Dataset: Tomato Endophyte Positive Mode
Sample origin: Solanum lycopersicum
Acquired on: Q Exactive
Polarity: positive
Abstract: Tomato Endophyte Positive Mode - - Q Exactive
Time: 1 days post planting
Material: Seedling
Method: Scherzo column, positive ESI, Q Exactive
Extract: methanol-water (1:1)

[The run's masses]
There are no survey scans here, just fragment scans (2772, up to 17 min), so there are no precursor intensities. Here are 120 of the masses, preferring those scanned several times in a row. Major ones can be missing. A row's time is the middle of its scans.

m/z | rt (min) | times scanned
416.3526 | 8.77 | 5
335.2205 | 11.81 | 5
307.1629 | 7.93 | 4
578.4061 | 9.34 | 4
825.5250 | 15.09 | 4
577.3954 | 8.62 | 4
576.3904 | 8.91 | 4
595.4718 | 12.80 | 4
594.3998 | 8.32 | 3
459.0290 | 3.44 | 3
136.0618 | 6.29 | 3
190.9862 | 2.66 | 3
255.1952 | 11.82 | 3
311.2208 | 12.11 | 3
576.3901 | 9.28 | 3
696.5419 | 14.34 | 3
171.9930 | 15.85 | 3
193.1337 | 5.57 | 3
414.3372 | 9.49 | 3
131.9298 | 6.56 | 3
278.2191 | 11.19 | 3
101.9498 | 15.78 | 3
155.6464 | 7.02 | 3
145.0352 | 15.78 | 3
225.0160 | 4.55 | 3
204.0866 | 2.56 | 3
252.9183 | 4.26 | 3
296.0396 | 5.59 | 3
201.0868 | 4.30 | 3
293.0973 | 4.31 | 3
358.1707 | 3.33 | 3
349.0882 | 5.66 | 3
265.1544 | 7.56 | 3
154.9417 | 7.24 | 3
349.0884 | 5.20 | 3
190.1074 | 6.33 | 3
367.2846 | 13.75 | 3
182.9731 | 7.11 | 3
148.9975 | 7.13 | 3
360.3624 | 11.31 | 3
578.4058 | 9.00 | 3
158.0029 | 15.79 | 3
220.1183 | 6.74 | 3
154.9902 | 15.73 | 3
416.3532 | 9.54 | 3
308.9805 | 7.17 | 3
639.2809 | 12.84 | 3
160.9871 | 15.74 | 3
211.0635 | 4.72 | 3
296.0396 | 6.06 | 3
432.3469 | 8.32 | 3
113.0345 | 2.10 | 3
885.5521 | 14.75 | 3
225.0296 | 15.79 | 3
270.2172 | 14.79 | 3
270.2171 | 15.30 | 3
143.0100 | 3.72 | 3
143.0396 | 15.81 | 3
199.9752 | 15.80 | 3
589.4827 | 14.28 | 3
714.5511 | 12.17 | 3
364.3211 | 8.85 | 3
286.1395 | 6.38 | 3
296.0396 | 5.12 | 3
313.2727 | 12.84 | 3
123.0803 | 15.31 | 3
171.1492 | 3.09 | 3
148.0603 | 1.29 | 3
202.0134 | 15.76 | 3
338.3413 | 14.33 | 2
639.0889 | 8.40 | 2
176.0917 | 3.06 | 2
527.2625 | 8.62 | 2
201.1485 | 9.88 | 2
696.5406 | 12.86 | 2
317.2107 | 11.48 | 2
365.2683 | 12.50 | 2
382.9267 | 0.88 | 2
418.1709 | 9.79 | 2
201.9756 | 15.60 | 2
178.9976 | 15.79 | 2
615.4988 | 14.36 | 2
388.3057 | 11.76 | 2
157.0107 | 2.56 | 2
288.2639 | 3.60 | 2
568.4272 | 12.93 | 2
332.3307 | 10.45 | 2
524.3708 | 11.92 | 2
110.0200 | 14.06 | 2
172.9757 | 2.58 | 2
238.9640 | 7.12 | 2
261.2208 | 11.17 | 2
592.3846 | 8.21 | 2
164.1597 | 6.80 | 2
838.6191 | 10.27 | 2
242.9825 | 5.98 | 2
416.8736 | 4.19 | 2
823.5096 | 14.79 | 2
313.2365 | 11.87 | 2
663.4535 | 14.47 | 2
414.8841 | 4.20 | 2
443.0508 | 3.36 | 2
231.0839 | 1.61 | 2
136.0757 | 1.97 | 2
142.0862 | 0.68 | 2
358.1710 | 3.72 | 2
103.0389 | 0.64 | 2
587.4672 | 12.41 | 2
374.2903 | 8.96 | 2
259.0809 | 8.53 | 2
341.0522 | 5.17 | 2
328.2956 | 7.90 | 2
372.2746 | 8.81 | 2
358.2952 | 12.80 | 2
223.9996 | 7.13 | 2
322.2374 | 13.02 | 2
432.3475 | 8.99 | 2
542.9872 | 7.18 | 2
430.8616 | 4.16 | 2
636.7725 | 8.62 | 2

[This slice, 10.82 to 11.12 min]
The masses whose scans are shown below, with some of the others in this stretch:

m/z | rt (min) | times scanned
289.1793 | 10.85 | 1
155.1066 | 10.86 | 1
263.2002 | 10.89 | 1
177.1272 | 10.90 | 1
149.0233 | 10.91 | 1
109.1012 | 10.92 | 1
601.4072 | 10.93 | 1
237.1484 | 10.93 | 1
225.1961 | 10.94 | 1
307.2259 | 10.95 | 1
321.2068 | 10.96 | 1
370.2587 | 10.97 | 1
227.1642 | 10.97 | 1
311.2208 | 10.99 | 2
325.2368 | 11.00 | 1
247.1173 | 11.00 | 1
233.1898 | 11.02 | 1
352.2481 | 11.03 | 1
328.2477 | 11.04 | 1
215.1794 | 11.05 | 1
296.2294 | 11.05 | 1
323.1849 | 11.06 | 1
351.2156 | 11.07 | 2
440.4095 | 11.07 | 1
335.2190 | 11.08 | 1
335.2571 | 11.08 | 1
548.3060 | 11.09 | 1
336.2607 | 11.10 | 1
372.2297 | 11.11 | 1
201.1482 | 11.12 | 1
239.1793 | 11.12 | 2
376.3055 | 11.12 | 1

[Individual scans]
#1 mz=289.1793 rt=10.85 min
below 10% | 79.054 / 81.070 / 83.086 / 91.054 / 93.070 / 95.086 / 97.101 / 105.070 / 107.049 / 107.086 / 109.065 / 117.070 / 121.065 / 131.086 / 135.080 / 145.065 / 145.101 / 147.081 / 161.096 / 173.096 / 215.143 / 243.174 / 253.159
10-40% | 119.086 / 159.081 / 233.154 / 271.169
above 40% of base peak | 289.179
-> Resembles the [M+H]+ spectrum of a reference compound (CCCCC=CC=CC1=C(C=CCCCCC(=O)O)CCC1=O, m/z 317.2111); the precursor differs by -C2H4. Ion C18H25O3+, neutral C18H24O3. Treat the relationship as a lead only.
Peaks: 79.054: C6H7+; 81.070: C6H9+; 91.054: C7H7+; 93.070: C7H9+; 95.086: C7H11+; 105.070: C8H9+; 107.049: C7H7O+; 117.070: C9H9+; 119.086: C9H11+; 121.065: C8H9O+; 131.086: C10H11+; 135.080: C9H11O+; 145.065: C10H9O+; 145.101: C11H13+; 147.081: C10H11O+; 159.081: C11H11O+; 161.096: C11H13O+; 173.096: C12H13O+; 215.143: C15H19O+; 243.174: C17H23O+; 253.159: C18H21O+; 271.169: C18H23O2+; 289.179: precursor

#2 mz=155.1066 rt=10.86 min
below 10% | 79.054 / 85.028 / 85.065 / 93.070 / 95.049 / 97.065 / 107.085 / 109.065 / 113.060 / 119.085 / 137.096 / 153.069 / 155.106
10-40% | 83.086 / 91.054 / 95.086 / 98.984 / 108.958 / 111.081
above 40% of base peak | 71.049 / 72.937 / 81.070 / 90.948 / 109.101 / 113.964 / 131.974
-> C9H15O2+; most likely C9H14O2 as [M+H]+. No structure assigned. Some main peaks are unassigned, so the spectrum may be mixed.

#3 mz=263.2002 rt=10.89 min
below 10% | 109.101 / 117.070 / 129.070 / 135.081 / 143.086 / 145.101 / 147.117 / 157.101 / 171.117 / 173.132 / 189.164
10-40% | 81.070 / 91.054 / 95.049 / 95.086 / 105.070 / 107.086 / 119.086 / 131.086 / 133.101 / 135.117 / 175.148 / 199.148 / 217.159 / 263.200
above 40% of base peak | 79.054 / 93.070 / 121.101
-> Ion formula C17H27O2+; adduct and structure open. (p = 1.00).
Peaks: 79.054: C6H7+; 81.070: C6H9+; 91.054: C7H7+; 93.070: C7H9+; 95.049: C6H7O+; 95.086: C7H11+; 105.070: C8H9+; 107.086: C8H11+; 109.101: C8H13+; 117.070: C9H9+; 119.086: C9H11+; 121.101: C9H13+; 131.086: C10H11+; 133.101: C10H13+; 135.081: C9H11O+; 135.117: C10H15+; 145.101: C11H13+; 147.117: C11H15+; 173.132: C13H17+; 175.148: C13H19+; 189.164: C14H21+; 199.148: C15H19+; 217.159: C15H21O+; 263.200: precursor

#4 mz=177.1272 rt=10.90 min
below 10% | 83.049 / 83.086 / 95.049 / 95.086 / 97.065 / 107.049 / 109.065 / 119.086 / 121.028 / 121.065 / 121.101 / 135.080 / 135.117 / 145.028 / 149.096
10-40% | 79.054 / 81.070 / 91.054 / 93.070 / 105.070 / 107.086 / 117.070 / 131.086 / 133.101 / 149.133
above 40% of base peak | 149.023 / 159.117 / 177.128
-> Ion formula C12H17O+; adduct and structure open. (p = 1.00).
Peaks: 79.054: C6H7+; 81.070: C6H9+; 91.054: C7H7+; 93.070: C7H9+; 95.049: C6H7O+; 95.086: C7H11+; 97.065: C6H9O+; 105.070: C8H9+; 107.086: C8H11+; 117.070: C9H9+; 121.101: C9H13+; 131.086: C10H11+; 133.101: C10H13+; 135.080: C9H11O+; 135.117: C10H15+; 149.133: C11H17+; 159.117: C12H15+; 177.128: precursor

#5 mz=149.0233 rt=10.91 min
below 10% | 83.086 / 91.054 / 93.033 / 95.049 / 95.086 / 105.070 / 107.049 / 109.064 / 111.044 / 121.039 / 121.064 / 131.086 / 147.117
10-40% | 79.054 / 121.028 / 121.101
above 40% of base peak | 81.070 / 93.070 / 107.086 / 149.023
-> Ion formula C8H5O3+; adduct and structure open.

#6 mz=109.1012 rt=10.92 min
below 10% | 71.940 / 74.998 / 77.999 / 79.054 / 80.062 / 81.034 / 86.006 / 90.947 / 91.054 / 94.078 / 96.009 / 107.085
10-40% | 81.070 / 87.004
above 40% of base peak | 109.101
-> Ion formula C8H13+; adduct and structure open. (p = 1.00).
Peaks: 79.054: C6H7+; 81.070: C6H9+; 109.101: precursor

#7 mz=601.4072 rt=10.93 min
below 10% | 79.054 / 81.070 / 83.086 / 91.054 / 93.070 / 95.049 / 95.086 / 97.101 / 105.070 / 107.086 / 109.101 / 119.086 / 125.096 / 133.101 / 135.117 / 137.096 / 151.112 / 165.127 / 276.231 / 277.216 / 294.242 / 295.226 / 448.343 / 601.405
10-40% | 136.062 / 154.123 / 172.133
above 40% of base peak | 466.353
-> Low-mass fragments fit 172.133 C9H18NO2+, 154.123 C9H16NO+, 136.062 C5H6N5+, 109.101 C8H13+, 81.070 C6H9+. Often a marker: 136.062 (protonated adenine); isomers are possible. Tentative formulas, best first: C32H53N6O5+, score 0.10. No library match.

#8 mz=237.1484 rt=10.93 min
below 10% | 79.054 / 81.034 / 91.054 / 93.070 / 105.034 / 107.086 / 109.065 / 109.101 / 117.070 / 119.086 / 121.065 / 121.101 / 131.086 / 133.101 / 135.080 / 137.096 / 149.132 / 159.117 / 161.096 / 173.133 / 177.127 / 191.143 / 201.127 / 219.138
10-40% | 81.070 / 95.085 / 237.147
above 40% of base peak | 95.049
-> Ion formula C14H21O3+; adduct and structure open. (p = 1.00).
Peaks: 79.054: C6H7+; 81.070: C6H9+; 91.054: C7H7+; 93.070: C7H9+; 95.049: C6H7O+; 95.085: C7H11+; 105.034: C7H5O+; 107.086: C8H11+; 109.065: C7H9O+; 109.101: C8H13+; 117.070: C9H9+; 119.086: C9H11+; 121.065: C8H9O+; 121.101: C9H13+; 131.086: C10H11+; 133.101: C10H13+; 135.080: C9H11O+; 149.132: C11H17+; 159.117: C12H15+; 161.096: C11H13O+; 173.133: C13H17+; 177.127: C12H17O+; 191.143: C13H19O+; 201.127: C14H17O+; 237.147: precursor

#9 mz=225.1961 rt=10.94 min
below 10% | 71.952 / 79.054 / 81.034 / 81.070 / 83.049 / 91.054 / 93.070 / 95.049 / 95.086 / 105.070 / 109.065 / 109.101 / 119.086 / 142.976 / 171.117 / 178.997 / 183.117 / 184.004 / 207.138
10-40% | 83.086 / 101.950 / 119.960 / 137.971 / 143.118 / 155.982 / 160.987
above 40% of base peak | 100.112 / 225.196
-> Likely Dicyclohexylurea, O=C(NC1CCCCC1)NC1CCCCC1 (C13H24N2O, [M+H]+).

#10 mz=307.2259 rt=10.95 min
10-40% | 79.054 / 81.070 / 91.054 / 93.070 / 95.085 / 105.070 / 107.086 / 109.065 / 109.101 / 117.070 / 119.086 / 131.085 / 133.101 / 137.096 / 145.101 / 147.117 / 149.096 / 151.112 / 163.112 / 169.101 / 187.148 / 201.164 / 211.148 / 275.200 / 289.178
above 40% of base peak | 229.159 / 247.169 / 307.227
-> Best ion formula, uncertain: C19H31O3+. (p = 0.74).
Peaks: 79.054: C6H7+; 81.070: C6H9+; 91.054: C7H7+; 93.070: C7H9+; 95.085: C7H11+; 105.070: C8H9+; 107.086: C8H11+; 109.065: C7H9O+; 109.101: C8H13+; 117.070: C9H9+; 119.086: C9H11+; 131.085: C10H11+; 133.101: C10H13+; 137.096: C9H13O+; 145.101: C11H13+; 147.117: C11H15+; 149.096: C10H13O+; 151.112: C10H15O+; 163.112: C11H15O+; 187.148: C14H19+; 201.164: C15H21+; 211.148: C16H19+; 229.159: C16H21O+; 247.169: C16H23O2+; 275.200: C18H27O2+; 307.227: precursor

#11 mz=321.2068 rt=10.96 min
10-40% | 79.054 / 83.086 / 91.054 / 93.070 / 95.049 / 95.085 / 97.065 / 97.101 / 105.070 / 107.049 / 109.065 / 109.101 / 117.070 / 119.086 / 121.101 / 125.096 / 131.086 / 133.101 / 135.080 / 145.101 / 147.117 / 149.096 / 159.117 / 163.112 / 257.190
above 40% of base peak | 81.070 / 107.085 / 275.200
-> Ion formula C19H29O4+; adduct and structure open. (p = 0.99).
Peaks: 79.054: C6H7+; 81.070: C6H9+; 83.086: C6H11+; 91.054: C7H7+; 93.070: C7H9+; 95.049: C6H7O+; 95.085: C7H11+; 97.065: C6H9O+; 97.101: C7H13+; 105.070: C8H9+; 107.049: C7H7O+; 107.085: C8H11+; 109.065: C7H9O+; 109.101: C8H13+; 117.070: C9H9+; 119.086: C9H11+; 121.101: C9H13+; 125.096: C8H13O+; 131.086: C10H11+; 133.101: C10H13+; 135.080: C9H11O+; 145.101: C11H13+; 147.117: C11H15+; 149.096: C10H13O+; 159.117: C12H15+; 163.112: C11H15O+; 257.190: C18H25O+; 275.200: C18H27O2+

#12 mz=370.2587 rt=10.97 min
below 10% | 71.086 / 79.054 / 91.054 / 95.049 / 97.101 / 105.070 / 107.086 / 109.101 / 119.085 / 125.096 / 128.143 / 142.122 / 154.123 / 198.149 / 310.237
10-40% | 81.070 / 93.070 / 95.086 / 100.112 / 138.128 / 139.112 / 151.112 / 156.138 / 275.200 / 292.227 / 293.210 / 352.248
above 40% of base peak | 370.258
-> Ion formula C20H36NO5+; adduct and structure open. (p = 0.94).
Peaks: 71.086: C5H11+; 79.054: C6H7+; 81.070: C6H9+; 91.054: C7H7+; 93.070: C7H9+; 95.049: C6H7O+; 95.086: C7H11+; 97.101: C7H13+; 100.112: C6H14N+; 105.070: C8H9+; 107.086: C8H11+; 109.101: C8H13+; 119.085: C9H11+; 125.096: C8H13O+; 128.143: C8H18N+; 138.128: C9H16N+; 139.112: C9H15O+; 142.122: C8H16NO+; 151.112: C10H15O+; 154.123: C9H16NO+; 156.138: C9H18NO+; 198.149: C11H20NO2+; 275.200: C18H27O2+; 292.227: C18H30NO2+; 293.210: C18H29O3+; 310.237: C18H32NO3+; 352.248: C20H34NO4+; 370.258: precursor

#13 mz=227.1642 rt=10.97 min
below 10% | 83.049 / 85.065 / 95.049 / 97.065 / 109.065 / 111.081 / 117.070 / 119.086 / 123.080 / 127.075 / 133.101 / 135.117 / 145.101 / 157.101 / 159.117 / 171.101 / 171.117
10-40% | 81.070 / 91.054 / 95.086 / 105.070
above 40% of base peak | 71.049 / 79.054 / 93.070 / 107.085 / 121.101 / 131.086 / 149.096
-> C13H23O3+; most likely C13H22O3 as [M+H]+. No structure assigned. (p = 0.86).
Peaks: 71.049: C4H7O+; 79.054: C6H7+; 81.070: C6H9+; 85.065: C5H9O+; 91.054: C7H7+; 93.070: C7H9+; 95.086: C7H11+; 97.065: C6H9O+; 105.070: C8H9+; 107.085: C8H11+; 119.086: C9H11+; 121.101: C9H13+; 123.080: C8H11O+; 131.086: C10H11+; 149.096: C10H13O+

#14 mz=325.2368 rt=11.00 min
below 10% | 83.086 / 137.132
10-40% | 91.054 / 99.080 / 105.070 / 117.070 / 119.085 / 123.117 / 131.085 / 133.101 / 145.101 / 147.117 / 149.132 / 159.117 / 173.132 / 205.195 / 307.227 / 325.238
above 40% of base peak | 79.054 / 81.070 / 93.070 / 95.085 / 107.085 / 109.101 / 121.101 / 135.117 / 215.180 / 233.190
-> Ion formula C19H33O4+; adduct and structure open. (p = 1.00).
Peaks: 79.054: C6H7+; 81.070: C6H9+; 83.086: C6H11+; 91.054: C7H7+; 93.070: C7H9+; 95.085: C7H11+; 99.080: C6H11O+; 105.070: C8H9+; 107.085: C8H11+; 109.101: C8H13+; 117.070: C9H9+; 119.085: C9H11+; 121.101: C9H13+; 123.117: C9H15+; 131.085: C10H11+; 133.101: C10H13+; 135.117: C10H15+; 137.132: C10H17+; 145.101: C11H13+; 147.117: C11H15+; 149.132: C11H17+; 159.117: C12H15+; 173.132: C13H17+; 205.195: C15H25+; 215.180: C16H23+; 233.190: C16H25O+; 307.227: C19H31O3+; 325.238: precursor

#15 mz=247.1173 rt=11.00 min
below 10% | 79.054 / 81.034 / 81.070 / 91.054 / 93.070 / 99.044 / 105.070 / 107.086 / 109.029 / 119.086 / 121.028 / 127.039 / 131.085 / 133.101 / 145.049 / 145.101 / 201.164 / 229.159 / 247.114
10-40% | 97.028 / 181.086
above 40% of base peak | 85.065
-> Ion formula C11H19O6+; adduct and structure open. (p = 0.99).
Peaks: 85.065: C5H9O+; 97.028: C5H5O2+; 127.039: C6H7O3+; 181.086: C10H13O3+

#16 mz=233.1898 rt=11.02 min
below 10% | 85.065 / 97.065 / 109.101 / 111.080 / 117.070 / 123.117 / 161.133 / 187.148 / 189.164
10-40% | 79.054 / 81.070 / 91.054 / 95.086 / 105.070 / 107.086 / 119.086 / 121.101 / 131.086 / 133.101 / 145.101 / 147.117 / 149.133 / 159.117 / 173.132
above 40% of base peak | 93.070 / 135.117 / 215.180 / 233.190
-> Ion formula C16H25O+; adduct and structure open. (p = 1.00).
Peaks: 79.054: C6H7+; 81.070: C6H9+; 85.065: C5H9O+; 91.054: C7H7+; 93.070: C7H9+; 95.086: C7H11+; 97.065: C6H9O+; 105.070: C8H9+; 107.086: C8H11+; 109.101: C8H13+; 111.080: C7H11O+; 117.070: C9H9+; 119.086: C9H11+; 121.101: C9H13+; 123.117: C9H15+; 131.086: C10H11+; 133.101: C10H13+; 135.117: C10H15+; 145.101: C11H13+; 147.117: C11H15+; 149.133: C11H17+; 159.117: C12H15+; 161.133: C12H17+; 173.132: C13H17+; 187.148: C14H19+; 189.164: C14H21+; 215.180: C16H23+; 233.190: precursor

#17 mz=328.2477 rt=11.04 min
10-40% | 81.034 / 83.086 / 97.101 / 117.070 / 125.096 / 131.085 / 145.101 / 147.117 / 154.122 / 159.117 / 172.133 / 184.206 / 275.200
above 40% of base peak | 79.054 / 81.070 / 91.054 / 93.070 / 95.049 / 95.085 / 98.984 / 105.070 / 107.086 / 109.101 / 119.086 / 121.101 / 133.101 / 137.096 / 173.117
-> Ion formula C18H34NO4+; adduct and structure open. (p = 1.00).
Peaks: 79.054: C6H7+; 81.034: C5H5O+; 81.070: C6H9+; 83.086: C6H11+; 91.054: C7H7+; 93.070: C7H9+; 95.049: C6H7O+; 95.085: C7H11+; 97.101: C7H13+; 105.070: C8H9+; 107.086: C8H11+; 109.101: C8H13+; 117.070: C9H9+; 119.086: C9H11+; 121.101: C9H13+; 125.096: C8H13O+; 131.085: C10H11+; 133.101: C10H13+; 137.096: C9H13O+; 145.101: C11H13+; 147.117: C11H15+; 154.122: C9H16NO+; 159.117: C12H15+; 172.133: C9H18NO2+; 173.117: C9H17O3+; 184.206: C12H26N+; 275.200: C18H27O2+

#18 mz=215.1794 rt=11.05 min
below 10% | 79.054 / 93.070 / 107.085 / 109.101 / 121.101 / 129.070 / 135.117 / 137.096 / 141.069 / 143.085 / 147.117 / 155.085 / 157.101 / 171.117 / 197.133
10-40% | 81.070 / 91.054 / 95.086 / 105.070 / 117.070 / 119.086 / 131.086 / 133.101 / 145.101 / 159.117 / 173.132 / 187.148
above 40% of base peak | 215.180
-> Ion formula C16H23+; adduct and structure open. (p = 1.00).
Peaks: 79.054: C6H7+; 81.070: C6H9+; 91.054: C7H7+; 93.070: C7H9+; 95.086: C7H11+; 105.070: C8H9+; 107.085: C8H11+; 109.101: C8H13+; 117.070: C9H9+; 119.086: C9H11+; 121.101: C9H13+; 129.070: C10H9+; 131.086: C10H11+; 133.101: C10H13+; 135.117: C10H15+; 143.085: C11H11+; 145.101: C11H13+; 147.117: C11H15+; 157.101: C12H13+; 159.117: C12H15+; 171.117: C13H15+; 173.132: C13H17+; 187.148: C14H19+; 215.180: precursor

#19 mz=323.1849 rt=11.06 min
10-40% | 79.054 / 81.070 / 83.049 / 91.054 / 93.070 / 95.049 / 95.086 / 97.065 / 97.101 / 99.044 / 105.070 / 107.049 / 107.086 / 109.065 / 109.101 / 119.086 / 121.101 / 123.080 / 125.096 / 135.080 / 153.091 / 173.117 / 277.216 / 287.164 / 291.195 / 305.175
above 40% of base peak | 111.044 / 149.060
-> Ion formula C18H27O5+; adduct and structure open. (p = 1.00).
Peaks: 79.054: C6H7+; 81.070: C6H9+; 83.049: C5H7O+; 91.054: C7H7+; 93.070: C7H9+; 95.049: C6H7O+; 95.086: C7H11+; 97.065: C6H9O+; 97.101: C7H13+; 99.044: C5H7O2+; 105.070: C8H9+; 107.049: C7H7O+; 107.086: C8H11+; 109.065: C7H9O+; 109.101: C8H13+; 111.044: C6H7O2+; 119.086: C9H11+; 121.101: C9H13+; 123.080: C8H11O+; 125.096: C8H13O+; 135.080: C9H11O+; 149.060: C9H9O2+; 153.091: C9H13O2+; 173.117: C9H17O3+; 287.164: C18H23O3+; 305.175: C18H25O4+

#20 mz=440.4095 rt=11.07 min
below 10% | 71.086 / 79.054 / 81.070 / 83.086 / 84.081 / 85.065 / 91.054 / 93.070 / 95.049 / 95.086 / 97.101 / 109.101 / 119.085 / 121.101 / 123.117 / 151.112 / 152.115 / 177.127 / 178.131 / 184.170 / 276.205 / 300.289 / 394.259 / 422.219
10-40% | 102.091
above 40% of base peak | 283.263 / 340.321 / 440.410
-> C27H54NO3+; most likely C27H53NO3 as [M+H]+. No structure assigned. (p = 0.94).
Candidates for C27H53NO3 [M+H]+, with the chance of each: CCCCCCCCCCCCCCCC(=O)OCCN1C(C)(C)CC(O)CC1(C)C (in silico) (0.20); none of these (0.80)
Peaks: 71.086: C5H11+; 81.070: C6H9+; 83.086: C6H11+; 84.081: C5H10N+; 85.065: C5H9O+; 95.086: C7H11+; 102.091: C5H12NO+; 109.101: C8H13+; 123.117: C9H15+; 151.112: C10H15O+; 283.263: C18H35O2+; 300.289: C18H38NO2+; 340.321: C21H42NO2+; 440.410: precursor

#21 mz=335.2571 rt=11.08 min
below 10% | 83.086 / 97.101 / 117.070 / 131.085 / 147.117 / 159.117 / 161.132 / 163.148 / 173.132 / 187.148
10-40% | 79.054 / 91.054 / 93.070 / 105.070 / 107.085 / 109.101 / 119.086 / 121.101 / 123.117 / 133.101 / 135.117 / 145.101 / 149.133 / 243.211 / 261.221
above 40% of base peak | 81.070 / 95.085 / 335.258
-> Ion formula C21H35O3+; adduct and structure open. (p = 1.00).
Peaks: 79.054: C6H7+; 81.070: C6H9+; 83.086: C6H11+; 91.054: C7H7+; 93.070: C7H9+; 95.085: C7H11+; 97.101: C7H13+; 105.070: C8H9+; 107.085: C8H11+; 109.101: C8H13+; 117.070: C9H9+; 119.086: C9H11+; 121.101: C9H13+; 123.117: C9H15+; 131.085: C10H11+; 133.101: C10H13+; 135.117: C10H15+; 145.101: C11H13+; 147.117: C11H15+; 149.133: C11H17+; 159.117: C12H15+; 161.132: C12H17+; 163.148: C12H19+; 173.132: C13H17+; 187.148: C14H19+; 243.211: C18H27+; 261.221: C18H29O+; 335.258: precursor

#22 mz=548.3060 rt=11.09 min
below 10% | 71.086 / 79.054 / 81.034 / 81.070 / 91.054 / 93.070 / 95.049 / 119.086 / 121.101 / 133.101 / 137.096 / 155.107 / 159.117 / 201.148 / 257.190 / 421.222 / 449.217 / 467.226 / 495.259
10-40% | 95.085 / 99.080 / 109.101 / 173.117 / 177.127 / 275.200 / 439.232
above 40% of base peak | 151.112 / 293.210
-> C26H46NO11+; most likely C26H42O11 as [M+NH4]+. No structure assigned. (p = 0.96).
Peaks: 71.086: C5H11+; 79.054: C6H7+; 81.034: C5H5O+; 81.070: C6H9+; 91.054: C7H7+; 93.070: C7H9+; 95.049: C6H7O+; 95.085: C7H11+; 99.080: C6H11O+; 109.101: C8H13+; 119.086: C9H11+; 121.101: C9H13+; 133.101: C10H13+; 137.096: C9H13O+; 151.112: C10H15O+; 155.107: C9H15O2+; 159.117: C12H15+; 173.117: C9H17O3+; 177.127: C12H17O+; 201.148: C11H21O3+; 257.190: C18H25O+; 275.200: C18H27O2+; 293.210: C18H29O3+; 421.222: C23H33O7+; 439.232: C23H35O8+; 449.217: C24H33O8+; 467.226: C24H35O9+; 495.259: C26H39O9+

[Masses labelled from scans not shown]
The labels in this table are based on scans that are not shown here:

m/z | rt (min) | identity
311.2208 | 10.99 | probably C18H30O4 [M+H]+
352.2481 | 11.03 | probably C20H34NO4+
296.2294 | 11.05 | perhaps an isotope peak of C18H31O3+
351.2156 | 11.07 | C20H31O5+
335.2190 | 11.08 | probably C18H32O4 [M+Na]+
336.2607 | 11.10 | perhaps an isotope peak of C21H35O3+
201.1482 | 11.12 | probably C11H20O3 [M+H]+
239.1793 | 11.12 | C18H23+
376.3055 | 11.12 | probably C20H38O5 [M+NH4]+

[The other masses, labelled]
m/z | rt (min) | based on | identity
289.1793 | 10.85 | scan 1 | probably C18H24O3 [M+H]+
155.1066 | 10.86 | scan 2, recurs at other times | probably C9H14O2 [M+H]+ (the spectrum may be mixed) (perhaps background, or a peak's tail)
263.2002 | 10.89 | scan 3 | C17H27O2+
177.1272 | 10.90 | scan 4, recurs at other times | C12H17O+ (perhaps background, or a peak's tail)
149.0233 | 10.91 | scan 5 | probably C8H5O3+
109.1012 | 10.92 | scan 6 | C8H13+
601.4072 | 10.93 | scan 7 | no label
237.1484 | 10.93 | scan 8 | C14H21O3+
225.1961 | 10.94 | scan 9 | likely Dicyclohexylurea, C13H24N2O [M+H]+, usually a lab contaminant
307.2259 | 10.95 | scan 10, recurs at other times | tentatively C19H31O3+ (perhaps background, or a peak's tail)
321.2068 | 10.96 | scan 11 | C19H29O4+
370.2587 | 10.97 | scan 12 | C20H36NO5+
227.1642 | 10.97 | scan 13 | probably C13H22O3 [M+H]+
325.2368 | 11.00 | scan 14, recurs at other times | C19H33O4+ (perhaps background, or a peak's tail)
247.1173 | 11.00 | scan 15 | C11H19O6+
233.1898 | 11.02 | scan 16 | C16H25O+
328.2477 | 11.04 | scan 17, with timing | probably [M+NH4]+ of the molecule that gives 311.2208 (C18H30O4)
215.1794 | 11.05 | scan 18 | C16H23+
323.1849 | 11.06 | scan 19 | C18H27O5+
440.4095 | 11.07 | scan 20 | probably C27H53NO3 [M+H]+
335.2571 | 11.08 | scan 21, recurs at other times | C21H35O3+ (perhaps background, or a peak's tail)
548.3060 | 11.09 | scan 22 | probably C26H42O11 [M+NH4]+
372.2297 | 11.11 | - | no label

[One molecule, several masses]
- At 10.99 min, 2 masses probably come from one molecule, C18H30O4: 311.2208 [M+H]+ and 328.2477 [M+NH4]+.